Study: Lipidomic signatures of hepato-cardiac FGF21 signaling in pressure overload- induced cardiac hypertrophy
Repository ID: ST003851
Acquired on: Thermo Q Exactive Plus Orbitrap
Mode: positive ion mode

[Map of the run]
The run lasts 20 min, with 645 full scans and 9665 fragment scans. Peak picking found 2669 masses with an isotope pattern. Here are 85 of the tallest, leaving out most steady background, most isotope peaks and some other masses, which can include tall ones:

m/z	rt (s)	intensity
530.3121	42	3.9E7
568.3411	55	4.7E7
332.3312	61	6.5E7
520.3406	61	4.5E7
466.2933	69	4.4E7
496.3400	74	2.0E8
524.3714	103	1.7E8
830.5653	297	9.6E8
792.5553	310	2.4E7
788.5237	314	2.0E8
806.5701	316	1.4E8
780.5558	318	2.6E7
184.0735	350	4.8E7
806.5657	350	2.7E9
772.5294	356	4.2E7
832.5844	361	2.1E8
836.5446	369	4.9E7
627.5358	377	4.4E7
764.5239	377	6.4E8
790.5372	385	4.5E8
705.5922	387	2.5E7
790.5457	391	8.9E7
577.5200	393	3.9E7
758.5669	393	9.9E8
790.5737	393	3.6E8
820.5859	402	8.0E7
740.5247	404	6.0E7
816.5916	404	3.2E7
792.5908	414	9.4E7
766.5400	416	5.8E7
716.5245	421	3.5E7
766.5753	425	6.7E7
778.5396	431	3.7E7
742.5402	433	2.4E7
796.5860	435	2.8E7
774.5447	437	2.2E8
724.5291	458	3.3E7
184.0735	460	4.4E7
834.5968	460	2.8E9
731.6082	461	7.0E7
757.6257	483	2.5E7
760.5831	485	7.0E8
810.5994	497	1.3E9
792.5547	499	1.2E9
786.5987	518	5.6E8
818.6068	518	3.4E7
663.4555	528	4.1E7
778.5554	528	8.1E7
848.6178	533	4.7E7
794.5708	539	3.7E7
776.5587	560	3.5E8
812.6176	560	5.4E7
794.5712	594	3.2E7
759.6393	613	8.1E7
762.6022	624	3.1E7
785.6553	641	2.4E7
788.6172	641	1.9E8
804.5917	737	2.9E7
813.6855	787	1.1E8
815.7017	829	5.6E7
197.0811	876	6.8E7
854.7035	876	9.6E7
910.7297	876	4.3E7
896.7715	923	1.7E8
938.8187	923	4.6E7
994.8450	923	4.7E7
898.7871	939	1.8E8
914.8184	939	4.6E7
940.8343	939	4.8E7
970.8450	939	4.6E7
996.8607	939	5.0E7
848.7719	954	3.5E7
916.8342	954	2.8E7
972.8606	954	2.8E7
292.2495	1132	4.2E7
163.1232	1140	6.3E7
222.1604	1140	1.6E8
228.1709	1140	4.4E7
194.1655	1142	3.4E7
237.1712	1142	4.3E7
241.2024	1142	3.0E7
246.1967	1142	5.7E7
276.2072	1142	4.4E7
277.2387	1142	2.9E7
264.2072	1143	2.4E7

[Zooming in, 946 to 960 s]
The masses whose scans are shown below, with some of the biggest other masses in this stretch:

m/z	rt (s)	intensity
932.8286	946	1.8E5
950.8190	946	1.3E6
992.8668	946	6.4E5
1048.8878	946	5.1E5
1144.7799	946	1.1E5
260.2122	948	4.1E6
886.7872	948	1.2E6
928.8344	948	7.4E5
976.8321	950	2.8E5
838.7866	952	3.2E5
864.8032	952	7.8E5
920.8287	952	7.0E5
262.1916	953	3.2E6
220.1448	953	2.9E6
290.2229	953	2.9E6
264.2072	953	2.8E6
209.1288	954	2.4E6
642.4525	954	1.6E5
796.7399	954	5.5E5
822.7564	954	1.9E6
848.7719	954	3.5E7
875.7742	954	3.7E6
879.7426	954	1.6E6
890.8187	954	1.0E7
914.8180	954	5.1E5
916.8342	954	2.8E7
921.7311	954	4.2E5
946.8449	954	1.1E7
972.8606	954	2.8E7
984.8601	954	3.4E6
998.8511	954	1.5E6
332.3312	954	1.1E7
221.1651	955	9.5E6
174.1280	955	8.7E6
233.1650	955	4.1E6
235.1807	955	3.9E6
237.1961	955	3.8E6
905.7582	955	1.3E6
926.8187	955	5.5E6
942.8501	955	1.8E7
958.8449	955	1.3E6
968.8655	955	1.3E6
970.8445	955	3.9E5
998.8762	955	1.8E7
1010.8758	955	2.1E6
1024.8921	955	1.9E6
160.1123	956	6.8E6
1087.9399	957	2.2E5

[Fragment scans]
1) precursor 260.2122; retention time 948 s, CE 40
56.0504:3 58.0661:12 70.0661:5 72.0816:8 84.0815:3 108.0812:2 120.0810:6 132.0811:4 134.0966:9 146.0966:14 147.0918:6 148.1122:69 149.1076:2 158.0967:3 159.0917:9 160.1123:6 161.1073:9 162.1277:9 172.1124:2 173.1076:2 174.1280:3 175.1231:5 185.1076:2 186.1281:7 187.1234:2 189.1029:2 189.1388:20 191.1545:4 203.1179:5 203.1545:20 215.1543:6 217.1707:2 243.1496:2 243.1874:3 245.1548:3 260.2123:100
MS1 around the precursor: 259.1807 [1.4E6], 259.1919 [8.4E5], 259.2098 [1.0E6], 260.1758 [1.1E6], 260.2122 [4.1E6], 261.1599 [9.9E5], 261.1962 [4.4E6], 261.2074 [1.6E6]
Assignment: Candidate ion formulas, none certain: C16H26N3+ 0.80. Top candidate: [M+H]+ of C16H25N3. If C16H26N3+: assigned product ions: 203.1545 C13H19N2+, 191.1545 C12H19N2+, 189.1388 C12H17N2+, 186.1281 C13H16N+, 175.1231 C11H15N2+, 162.1277 C11H16N+, 161.1073 C10H13N2+, 160.1123 C11H14N+, 159.0917 C10H11N2+, 158.0967 C11H12N+, 148.1122 C10H14N+, 147.0918 C9H11N2+, 146.0966 C10H12N+, 132.0811 C9H10N+, 84.0815 C5H10N+, 72.0816 C4H10N+, 70.0661 C4H8N+, 58.0661 C3H8N+, 56.0504 C3H6N+. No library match.

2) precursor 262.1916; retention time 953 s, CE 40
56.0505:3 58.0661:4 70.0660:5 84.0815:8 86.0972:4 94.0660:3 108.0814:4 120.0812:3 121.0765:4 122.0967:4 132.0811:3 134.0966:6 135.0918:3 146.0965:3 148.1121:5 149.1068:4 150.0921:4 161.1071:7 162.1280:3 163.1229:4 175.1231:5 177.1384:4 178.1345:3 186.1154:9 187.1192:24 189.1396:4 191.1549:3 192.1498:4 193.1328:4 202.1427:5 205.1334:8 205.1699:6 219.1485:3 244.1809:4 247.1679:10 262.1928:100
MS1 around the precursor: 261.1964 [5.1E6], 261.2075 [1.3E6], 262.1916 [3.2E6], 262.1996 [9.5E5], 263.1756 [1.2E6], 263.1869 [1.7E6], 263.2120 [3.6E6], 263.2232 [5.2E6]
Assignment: Low-mass fragments fit 162.1280 C11H16N+, 150.0921 C9H12NO+, 146.0965 C10H12N+, 132.0811 C9H10N+, 121.0765 C7H9N2+, 108.0814 C7H10N+, 94.0660 C6H8N+, 86.0972 C5H12N+, 84.0815 C5H10N+, 70.0660 C4H8N+, 58.0661 C3H8N+, 56.0505 C3H6N+. Possible markers: 84.0815 (lysine or pipecolate immonium), 70.0660 (proline immonium). Formula: undetermined. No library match. The spectrum may be mixed.

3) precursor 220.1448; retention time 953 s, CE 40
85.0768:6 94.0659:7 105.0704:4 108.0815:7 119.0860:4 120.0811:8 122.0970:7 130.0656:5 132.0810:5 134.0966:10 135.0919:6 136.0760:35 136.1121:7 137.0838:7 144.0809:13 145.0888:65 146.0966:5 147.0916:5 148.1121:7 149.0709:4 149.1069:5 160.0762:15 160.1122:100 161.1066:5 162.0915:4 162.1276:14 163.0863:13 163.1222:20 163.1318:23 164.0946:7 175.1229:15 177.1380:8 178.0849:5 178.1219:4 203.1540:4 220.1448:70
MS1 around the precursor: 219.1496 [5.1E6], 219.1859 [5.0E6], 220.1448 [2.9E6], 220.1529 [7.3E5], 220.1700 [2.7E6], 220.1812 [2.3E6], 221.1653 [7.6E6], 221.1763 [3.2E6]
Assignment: Ion formula probably C12H18N3O+. The spectrum may be mixed.
Peak formulas, by exact mass:
- m/z 85.0768 C4H9N2+
- m/z 94.0659 C6H8N+
- m/z 108.0815 C7H10N+
- m/z 130.0656 C9H8N+
- m/z 132.0810 C9H10N+
- m/z 136.0760 C8H10NO+
- m/z 136.1121 C9H14N+
- m/z 144.0809 C10H10N+
- m/z 145.0888 C10H11N+•
- m/z 146.0966 C10H12N+
- m/z 148.1121 C10H14N+
- m/z 160.0762 C10H10NO+
- m/z 160.1122 C11H14N+
- m/z 220.1448 C12H18N3O+ precursor

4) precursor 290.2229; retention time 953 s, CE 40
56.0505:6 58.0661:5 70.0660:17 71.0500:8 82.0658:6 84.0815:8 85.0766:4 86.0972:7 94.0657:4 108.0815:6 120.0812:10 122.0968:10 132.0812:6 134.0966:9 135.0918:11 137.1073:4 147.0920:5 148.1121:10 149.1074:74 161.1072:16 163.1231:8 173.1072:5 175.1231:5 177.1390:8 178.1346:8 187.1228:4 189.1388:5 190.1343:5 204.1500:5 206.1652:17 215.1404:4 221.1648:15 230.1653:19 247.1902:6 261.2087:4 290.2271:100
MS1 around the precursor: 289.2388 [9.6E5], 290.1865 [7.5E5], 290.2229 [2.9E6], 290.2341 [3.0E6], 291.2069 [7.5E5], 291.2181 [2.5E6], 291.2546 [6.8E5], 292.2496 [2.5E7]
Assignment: Low-mass fragments fit 147.0920 C9H11N2+, 132.0812 C9H10N+, 108.0815 C7H10N+, 94.0657 C6H8N+, 86.0972 C5H12N+, 85.0766 C4H9N2+, 84.0815 C5H10N+, 82.0658 C5H8N+, 71.0500 C4H7O+, 70.0660 C4H8N+, 58.0661 C3H8N+, 56.0505 C3H6N+. Possible markers: 70.0660 (proline immonium). Candidate ion formulas, none certain: C17H28N3O+ 0.19. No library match. The spectrum may be mixed.

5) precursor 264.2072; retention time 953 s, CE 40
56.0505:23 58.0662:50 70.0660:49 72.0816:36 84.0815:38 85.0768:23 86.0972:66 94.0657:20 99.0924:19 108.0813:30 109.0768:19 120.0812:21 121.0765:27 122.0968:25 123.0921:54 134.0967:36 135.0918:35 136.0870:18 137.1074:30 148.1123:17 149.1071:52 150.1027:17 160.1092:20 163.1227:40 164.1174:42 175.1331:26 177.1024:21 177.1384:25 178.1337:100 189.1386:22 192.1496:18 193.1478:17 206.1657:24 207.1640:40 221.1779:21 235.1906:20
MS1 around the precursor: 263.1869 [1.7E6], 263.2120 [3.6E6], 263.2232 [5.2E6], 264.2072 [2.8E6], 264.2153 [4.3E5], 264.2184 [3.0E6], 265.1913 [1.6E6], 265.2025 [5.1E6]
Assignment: Low-mass fragments fit 150.1027 C8H12N3+, 148.1123 C10H14N+, 137.1074 C8H13N2+, 136.0870 C7H10N3+, 123.0921 C7H11N2+, 121.0765 C7H9N2+, 109.0768 C6H9N2+, 108.0813 C7H10N+, 99.0924 C5H11N2+, 94.0657 C6H8N+, 86.0972 C5H12N+, 85.0768 C4H9N2+, 84.0815 C5H10N+, 72.0816 C4H10N+, 70.0660 C4H8N+, 58.0662 C3H8N+, 56.0505 C3H6N+. Possible markers: 86.0972 (leucine or isoleucine immonium), 84.0815 (lysine or pipecolate immonium), 70.0660 (proline immonium). Formula: undetermined. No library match. The spectrum may be mixed.

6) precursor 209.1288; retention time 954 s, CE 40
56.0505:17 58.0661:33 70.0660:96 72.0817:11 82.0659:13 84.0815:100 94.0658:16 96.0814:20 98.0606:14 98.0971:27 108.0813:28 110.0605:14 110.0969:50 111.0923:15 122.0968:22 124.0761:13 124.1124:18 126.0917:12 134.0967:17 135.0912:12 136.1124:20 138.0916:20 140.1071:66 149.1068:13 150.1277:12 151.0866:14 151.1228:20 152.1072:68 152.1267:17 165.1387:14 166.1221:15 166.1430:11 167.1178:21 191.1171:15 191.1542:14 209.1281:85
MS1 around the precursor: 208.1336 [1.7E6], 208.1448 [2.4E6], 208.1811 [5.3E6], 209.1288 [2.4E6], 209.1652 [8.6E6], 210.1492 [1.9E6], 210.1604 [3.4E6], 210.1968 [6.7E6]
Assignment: Ion formula probably C11H17N2O2+. This ion alone may not settle the call. The spectrum may be mixed.
Peak formulas, by exact mass:
- m/z 56.0505 C3H6N+
- m/z 58.0661 C3H8N+
- m/z 70.0660 C4H8N+
- m/z 72.0817 C4H10N+
- m/z 82.0659 C5H8N+
- m/z 84.0815 C5H10N+
- m/z 94.0658 C6H8N+
- m/z 96.0814 C6H10N+
- m/z 98.0606 C5H8NO+
- m/z 98.0971 C6H12N+
- m/z 108.0813 C7H10N+
- m/z 110.0605 C6H8NO+
- m/z 110.0969 C7H12N+
- m/z 111.0923 C6H11N2+
- m/z 124.0761 C7H10NO+
- m/z 124.1124 C8H14N+
- m/z 126.0917 C7H12NO+
- m/z 136.1124 C9H14N+
- m/z 138.0916 C8H12NO+
- m/z 140.1071 C8H14NO+
- m/z 150.1277 C10H16N+
- m/z 151.0866 C8H11N2O+
- m/z 152.1072 C9H14NO+
- m/z 165.1387 C10H17N2+
- m/z 167.1178 C9H15N2O+
- m/z 209.1281 C11H17N2O2+ precursor

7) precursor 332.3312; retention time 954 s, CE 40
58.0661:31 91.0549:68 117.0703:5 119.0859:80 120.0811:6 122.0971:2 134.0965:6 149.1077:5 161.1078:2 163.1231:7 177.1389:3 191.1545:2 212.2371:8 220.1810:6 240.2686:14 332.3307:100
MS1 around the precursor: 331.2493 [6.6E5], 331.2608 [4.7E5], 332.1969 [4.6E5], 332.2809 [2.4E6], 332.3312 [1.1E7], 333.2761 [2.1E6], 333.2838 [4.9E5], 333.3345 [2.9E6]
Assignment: Candidate ion formulas, none certain: C23H42N+ 0.80. If C23H42N+: peaks explained: 119.0859 C9H11+, 117.0703 C9H9+, 91.0549 C7H7+, 58.0661 C3H8N+. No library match.

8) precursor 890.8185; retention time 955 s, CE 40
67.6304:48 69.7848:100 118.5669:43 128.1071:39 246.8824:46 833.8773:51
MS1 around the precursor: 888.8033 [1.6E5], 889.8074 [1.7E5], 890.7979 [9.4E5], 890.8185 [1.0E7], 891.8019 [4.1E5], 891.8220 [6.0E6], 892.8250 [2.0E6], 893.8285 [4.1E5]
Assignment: Ion formula probably C56H108NO6+. Much of the strong signal is not assigned to this ion.

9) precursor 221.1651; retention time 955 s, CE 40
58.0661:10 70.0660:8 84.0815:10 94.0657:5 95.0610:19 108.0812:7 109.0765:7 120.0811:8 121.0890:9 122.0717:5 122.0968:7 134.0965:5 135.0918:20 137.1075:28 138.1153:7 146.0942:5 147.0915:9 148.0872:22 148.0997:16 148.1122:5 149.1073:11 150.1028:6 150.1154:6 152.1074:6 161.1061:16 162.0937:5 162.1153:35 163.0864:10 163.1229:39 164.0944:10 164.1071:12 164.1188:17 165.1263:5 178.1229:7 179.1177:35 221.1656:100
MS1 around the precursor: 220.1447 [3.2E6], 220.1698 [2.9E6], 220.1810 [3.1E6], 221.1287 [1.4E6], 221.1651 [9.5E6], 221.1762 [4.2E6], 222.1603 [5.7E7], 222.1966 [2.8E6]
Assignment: Composition C13H21N2O+; not identified further. This ion alone may not settle the call.
Peak formulas, by exact mass:
- m/z 58.0661 C3H8N+
- m/z 70.0660 C4H8N+
- m/z 84.0815 C5H10N+
- m/z 94.0657 C6H8N+
- m/z 95.0610 C5H7N2+
- m/z 108.0812 C7H10N+
- m/z 109.0765 C6H9N2+
- m/z 121.0890 C8H11N+•
- m/z 137.1075 C8H13N2+
- m/z 147.0915 C9H11N2+
- m/z 148.0997 C9H12N2+•
- m/z 148.1122 C10H14N+
- m/z 149.1073 C9H13N2+
- m/z 150.1154 C9H14N2+•
- m/z 152.1074 C9H14NO+
- m/z 162.1153 C10H14N2+•
- m/z 164.0944 C9H12N2O+•
- m/z 164.1071 C10H14NO+
- m/z 178.1229 C11H16NO+
- m/z 221.1656 C13H21N2O+ precursor

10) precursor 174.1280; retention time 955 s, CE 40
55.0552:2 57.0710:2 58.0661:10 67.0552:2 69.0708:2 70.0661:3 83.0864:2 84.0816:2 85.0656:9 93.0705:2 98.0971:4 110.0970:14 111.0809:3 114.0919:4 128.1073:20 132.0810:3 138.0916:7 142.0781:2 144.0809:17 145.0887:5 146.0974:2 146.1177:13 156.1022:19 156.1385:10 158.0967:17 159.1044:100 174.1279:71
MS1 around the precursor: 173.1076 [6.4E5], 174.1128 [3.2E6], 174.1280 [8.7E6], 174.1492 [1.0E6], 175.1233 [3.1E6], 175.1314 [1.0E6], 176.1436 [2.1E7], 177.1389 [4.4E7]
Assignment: C12H16N+; most likely C12H15N as [M+H]+. No structure assigned.
Peak formulas, by exact mass:
- m/z 58.0661 C3H8N+
- m/z 110.0970 C7H12N+
- m/z 144.0809 C10H10N+
- m/z 158.0967 C11H12N+
- m/z 159.1044 C11H13N+•
- m/z 174.1279 C12H16N+ precursor
Possible structures for C12H15N [M+H]+ (probability):
- 2,3,3,5-tetramethylindole, CC1=Nc2ccc(C)cc2C1(C)C: 10%
- none of these: 90%

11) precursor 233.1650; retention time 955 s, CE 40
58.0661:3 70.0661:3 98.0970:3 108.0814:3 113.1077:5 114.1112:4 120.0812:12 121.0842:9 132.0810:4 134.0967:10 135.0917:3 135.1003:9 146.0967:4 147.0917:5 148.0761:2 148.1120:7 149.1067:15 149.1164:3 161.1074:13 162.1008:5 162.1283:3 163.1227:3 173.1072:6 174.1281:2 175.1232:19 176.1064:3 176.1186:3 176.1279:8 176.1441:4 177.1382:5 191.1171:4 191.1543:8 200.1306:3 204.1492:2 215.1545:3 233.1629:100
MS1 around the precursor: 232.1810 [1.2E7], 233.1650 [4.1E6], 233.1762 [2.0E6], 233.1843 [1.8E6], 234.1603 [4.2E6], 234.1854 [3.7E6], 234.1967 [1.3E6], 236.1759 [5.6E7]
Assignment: Precursor loses C2H2O to 191.1543. Low-mass fragments fit 174.1281 C12H16N+, 162.1283 C11H16N+, 146.0967 C10H12N+, 132.0810 C9H10N+, 113.1077 C6H13N2+, 108.0814 C7H10N+, 98.0970 C6H12N+, 70.0661 C4H8N+, 58.0661 C3H8N+. Possible markers: 70.0661 (proline immonium). Formula: undetermined. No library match. The spectrum may be mixed.

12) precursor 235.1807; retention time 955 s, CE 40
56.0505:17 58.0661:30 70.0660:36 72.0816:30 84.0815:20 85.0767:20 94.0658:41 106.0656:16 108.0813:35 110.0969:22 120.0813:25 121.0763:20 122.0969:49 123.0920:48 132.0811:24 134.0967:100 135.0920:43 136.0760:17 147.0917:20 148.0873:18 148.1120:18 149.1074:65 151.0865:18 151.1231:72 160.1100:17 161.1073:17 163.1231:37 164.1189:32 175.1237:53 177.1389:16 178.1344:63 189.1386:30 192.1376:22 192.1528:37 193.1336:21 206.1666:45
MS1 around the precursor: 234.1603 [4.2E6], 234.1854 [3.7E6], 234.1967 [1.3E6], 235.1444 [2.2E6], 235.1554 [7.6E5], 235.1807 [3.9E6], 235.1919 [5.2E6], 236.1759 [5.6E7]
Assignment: Ion formula probably C14H23N2O+. This ion alone may not settle the call. The spectrum may be mixed.
Peak formulas, by exact mass:
- m/z 56.0505 C3H6N+
- m/z 58.0661 C3H8N+
- m/z 70.0660 C4H8N+
- m/z 72.0816 C4H10N+
- m/z 84.0815 C5H10N+
- m/z 85.0767 C4H9N2+
- m/z 94.0658 C6H8N+
- m/z 106.0656 C7H8N+
- m/z 108.0813 C7H10N+
- m/z 110.0969 C7H12N+
- m/z 121.0763 C7H9N2+
- m/z 123.0920 C7H11N2+
- m/z 132.0811 C9H10N+
- m/z 136.0760 C8H10NO+
- m/z 147.0917 C9H11N2+
- m/z 148.1120 C10H14N+
- m/z 149.1074 C9H13N2+
- m/z 151.0865 C8H11N2O+
- m/z 151.1231 C9H15N2+
- m/z 161.1073 C10H13N2+
- m/z 163.1231 C10H15N2+
- m/z 175.1237 C11H15N2+
- m/z 177.1389 C11H17N2+
- m/z 192.1528 C13H20O+•

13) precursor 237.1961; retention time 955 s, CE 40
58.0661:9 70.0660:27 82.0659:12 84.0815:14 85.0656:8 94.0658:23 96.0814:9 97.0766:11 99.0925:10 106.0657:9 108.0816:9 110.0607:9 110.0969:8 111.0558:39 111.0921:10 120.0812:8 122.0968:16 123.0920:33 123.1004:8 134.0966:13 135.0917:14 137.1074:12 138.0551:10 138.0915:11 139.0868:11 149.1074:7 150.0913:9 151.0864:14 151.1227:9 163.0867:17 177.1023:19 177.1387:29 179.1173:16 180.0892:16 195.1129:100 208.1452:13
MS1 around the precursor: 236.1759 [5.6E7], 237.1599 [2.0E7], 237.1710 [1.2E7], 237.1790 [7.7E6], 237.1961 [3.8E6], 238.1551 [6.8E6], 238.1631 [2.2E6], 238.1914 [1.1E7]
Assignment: Ion formula probably C14H25N2O+. This ion alone may not settle the call. The spectrum may be mixed.
Peak formulas, by exact mass:
- m/z 58.0661 C3H8N+
- m/z 70.0660 C4H8N+
- m/z 82.0659 C5H8N+
- m/z 84.0815 C5H10N+
- m/z 85.0656 C5H9O+
- m/z 94.0658 C6H8N+
- m/z 96.0814 C6H10N+
- m/z 97.0766 C5H9N2+
- m/z 99.0925 C5H11N2+
- m/z 106.0657 C7H8N+
- m/z 108.0816 C7H10N+
- m/z 110.0607 C6H8NO+
- m/z 110.0969 C7H12N+
- m/z 111.0558 C5H7N2O+
- m/z 111.0921 C6H11N2+
- m/z 123.0920 C7H11N2+
- m/z 137.1074 C8H13N2+
- m/z 138.0915 C8H12NO+
- m/z 139.0868 C7H11N2O+
- m/z 149.1074 C9H13N2+
- m/z 150.0913 C9H12NO+
- m/z 177.1387 C11H17N2+

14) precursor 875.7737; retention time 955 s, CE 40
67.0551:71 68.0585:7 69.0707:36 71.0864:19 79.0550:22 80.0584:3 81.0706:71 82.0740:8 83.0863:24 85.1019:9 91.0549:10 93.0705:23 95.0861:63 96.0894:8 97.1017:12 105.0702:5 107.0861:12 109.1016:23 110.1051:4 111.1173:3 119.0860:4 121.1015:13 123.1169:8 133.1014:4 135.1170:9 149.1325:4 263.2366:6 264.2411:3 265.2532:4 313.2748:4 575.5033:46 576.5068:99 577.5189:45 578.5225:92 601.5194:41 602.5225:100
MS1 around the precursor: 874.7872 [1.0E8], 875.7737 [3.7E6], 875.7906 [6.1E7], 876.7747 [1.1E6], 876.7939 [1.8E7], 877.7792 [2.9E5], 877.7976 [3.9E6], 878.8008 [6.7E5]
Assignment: Low-mass fragments fit 135.1170 C10H15+, 123.1169 C9H15+, 121.1015 C9H13+, 109.1016 C8H13+, 107.0861 C8H11+, 105.0702 C8H9+, 97.1017 C7H13+, 95.0861 C7H11+, 93.0705 C7H9+, 91.0549 C7H7+, 85.1019 C6H13+, 83.0863 C6H11+, 81.0706 C6H9+, 79.0550 C6H7+, 71.0864 C5H11+, 69.0707 C5H9+, 67.0551 C5H7+. Formula: undetermined. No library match. The spectrum may be mixed.

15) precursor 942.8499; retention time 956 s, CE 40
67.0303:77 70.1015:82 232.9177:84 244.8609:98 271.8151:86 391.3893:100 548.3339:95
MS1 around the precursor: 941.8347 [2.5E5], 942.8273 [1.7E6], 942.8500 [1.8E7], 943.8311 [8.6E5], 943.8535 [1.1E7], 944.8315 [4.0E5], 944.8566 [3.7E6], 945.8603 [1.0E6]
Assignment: Ion formula probably C60H112NO6+. Much of the strong signal is not assigned to this ion.

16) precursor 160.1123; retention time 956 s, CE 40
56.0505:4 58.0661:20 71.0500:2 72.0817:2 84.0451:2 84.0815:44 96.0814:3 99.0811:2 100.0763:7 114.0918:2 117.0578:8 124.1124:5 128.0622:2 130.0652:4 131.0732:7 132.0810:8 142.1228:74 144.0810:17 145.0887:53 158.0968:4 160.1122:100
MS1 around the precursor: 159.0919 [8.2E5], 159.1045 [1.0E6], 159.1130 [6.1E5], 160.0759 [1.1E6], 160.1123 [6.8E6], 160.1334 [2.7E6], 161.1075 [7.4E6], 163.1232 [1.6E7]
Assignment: C11H14N+; most likely C11H13N as [M+H]+. No structure assigned.
Peak formulas, by exact mass:
- m/z 56.0505 C3H6N+
- m/z 58.0661 C3H8N+
- m/z 84.0815 C5H10N+
- m/z 117.0578 C8H7N+•
- m/z 130.0652 C9H8N+
- m/z 132.0810 C9H10N+
- m/z 144.0810 C10H10N+
- m/z 145.0887 C10H11N+•
- m/z 160.1122 C11H14N+ precursor

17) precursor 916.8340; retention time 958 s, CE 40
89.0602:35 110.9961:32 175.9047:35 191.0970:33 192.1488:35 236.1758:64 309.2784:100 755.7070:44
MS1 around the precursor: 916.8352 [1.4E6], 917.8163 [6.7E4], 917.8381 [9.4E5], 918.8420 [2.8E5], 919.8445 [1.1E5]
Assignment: Ion formula probably C58H110NO6+.

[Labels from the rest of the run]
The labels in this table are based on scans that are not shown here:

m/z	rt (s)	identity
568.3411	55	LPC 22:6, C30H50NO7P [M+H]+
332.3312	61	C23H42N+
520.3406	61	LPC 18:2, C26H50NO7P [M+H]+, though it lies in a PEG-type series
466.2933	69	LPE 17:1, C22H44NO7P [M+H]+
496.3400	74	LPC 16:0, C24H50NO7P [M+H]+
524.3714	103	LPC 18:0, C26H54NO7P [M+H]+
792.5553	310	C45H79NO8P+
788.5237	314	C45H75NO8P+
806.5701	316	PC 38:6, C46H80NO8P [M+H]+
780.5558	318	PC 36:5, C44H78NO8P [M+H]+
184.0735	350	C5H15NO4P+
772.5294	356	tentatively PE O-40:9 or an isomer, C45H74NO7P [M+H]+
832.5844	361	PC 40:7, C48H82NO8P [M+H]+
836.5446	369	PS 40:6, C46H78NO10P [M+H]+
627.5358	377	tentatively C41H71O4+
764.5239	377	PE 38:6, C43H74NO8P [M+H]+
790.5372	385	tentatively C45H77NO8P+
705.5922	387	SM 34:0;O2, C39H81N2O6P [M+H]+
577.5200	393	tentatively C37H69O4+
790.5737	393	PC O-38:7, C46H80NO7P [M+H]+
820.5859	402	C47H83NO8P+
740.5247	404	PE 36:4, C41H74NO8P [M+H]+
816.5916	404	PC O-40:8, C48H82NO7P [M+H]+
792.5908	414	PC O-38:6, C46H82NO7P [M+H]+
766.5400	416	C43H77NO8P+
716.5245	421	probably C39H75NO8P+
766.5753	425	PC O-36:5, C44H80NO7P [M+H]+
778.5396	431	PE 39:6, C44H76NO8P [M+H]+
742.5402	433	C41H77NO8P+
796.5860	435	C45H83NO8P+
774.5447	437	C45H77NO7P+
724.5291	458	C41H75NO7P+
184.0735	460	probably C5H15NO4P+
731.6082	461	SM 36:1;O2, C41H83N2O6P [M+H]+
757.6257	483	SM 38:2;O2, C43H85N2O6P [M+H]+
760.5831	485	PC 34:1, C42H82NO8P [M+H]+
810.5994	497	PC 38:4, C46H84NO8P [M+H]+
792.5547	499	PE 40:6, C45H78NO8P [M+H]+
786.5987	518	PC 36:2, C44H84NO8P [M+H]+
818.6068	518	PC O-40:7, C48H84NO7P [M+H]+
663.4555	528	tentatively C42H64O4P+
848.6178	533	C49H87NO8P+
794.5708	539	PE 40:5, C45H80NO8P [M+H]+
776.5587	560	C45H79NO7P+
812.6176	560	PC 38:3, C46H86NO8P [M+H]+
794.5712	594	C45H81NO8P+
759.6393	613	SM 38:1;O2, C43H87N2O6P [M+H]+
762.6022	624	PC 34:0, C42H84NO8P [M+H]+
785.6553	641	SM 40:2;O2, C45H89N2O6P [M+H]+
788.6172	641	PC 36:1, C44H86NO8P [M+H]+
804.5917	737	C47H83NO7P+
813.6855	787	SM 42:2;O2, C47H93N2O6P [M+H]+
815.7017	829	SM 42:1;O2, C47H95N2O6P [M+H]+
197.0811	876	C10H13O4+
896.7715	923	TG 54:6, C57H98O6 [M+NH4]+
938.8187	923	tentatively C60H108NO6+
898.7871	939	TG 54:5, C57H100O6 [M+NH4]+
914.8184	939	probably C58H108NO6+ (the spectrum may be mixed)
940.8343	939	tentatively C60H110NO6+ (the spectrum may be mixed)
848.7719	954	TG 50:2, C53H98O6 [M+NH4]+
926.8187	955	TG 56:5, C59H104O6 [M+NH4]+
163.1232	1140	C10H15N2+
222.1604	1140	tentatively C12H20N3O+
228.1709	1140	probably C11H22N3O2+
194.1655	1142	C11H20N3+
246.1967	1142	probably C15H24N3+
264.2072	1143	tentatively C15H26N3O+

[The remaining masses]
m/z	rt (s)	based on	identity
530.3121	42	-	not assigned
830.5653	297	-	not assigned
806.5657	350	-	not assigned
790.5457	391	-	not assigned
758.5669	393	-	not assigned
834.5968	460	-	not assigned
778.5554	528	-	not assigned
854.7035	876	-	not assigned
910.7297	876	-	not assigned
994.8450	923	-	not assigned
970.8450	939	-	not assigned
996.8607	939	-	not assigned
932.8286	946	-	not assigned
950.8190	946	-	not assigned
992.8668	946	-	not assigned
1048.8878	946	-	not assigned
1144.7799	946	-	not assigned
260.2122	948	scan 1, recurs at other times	not assigned (perhaps background, or a peak's tail)
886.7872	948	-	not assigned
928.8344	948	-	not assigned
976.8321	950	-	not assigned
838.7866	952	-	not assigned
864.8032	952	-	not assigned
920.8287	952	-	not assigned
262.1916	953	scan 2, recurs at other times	not assigned (perhaps background, or a peak's tail)
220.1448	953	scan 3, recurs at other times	tentatively C12H18N3O+ (the spectrum may be mixed) (perhaps background, or a peak's tail)
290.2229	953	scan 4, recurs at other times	not assigned (perhaps background, or a peak's tail)
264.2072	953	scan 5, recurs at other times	not assigned (perhaps background, or a peak's tail)
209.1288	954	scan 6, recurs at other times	tentatively C11H17N2O2+ (the spectrum may be mixed) (perhaps background, or a peak's tail)
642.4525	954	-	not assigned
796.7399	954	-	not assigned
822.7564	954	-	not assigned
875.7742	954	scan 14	not assigned
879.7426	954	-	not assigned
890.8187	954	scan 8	tentatively C56H108NO6+ (the spectrum may be mixed)
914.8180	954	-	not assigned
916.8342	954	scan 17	tentatively C58H110NO6+
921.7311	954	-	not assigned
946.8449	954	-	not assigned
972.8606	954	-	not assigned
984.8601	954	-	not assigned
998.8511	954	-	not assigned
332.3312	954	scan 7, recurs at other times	not assigned (perhaps background, or a peak's tail)
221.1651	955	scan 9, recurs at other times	probably C13H21N2O+ (perhaps background, or a peak's tail)
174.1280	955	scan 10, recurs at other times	probably C12H15N [M+H]+ (perhaps background, or a peak's tail)
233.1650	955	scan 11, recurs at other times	not assigned (perhaps background, or a peak's tail)
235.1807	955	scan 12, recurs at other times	tentatively C14H23N2O+ (the spectrum may be mixed) (perhaps background, or a peak's tail)
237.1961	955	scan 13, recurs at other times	tentatively C14H25N2O+ (the spectrum may be mixed) (perhaps background, or a peak's tail)
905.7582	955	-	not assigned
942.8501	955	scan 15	tentatively C60H112NO6+ (the spectrum may be mixed)
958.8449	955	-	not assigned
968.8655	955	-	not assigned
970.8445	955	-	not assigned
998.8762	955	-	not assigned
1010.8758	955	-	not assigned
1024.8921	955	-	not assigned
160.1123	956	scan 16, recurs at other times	probably C11H13N [M+H]+ (perhaps background, or a peak's tail)
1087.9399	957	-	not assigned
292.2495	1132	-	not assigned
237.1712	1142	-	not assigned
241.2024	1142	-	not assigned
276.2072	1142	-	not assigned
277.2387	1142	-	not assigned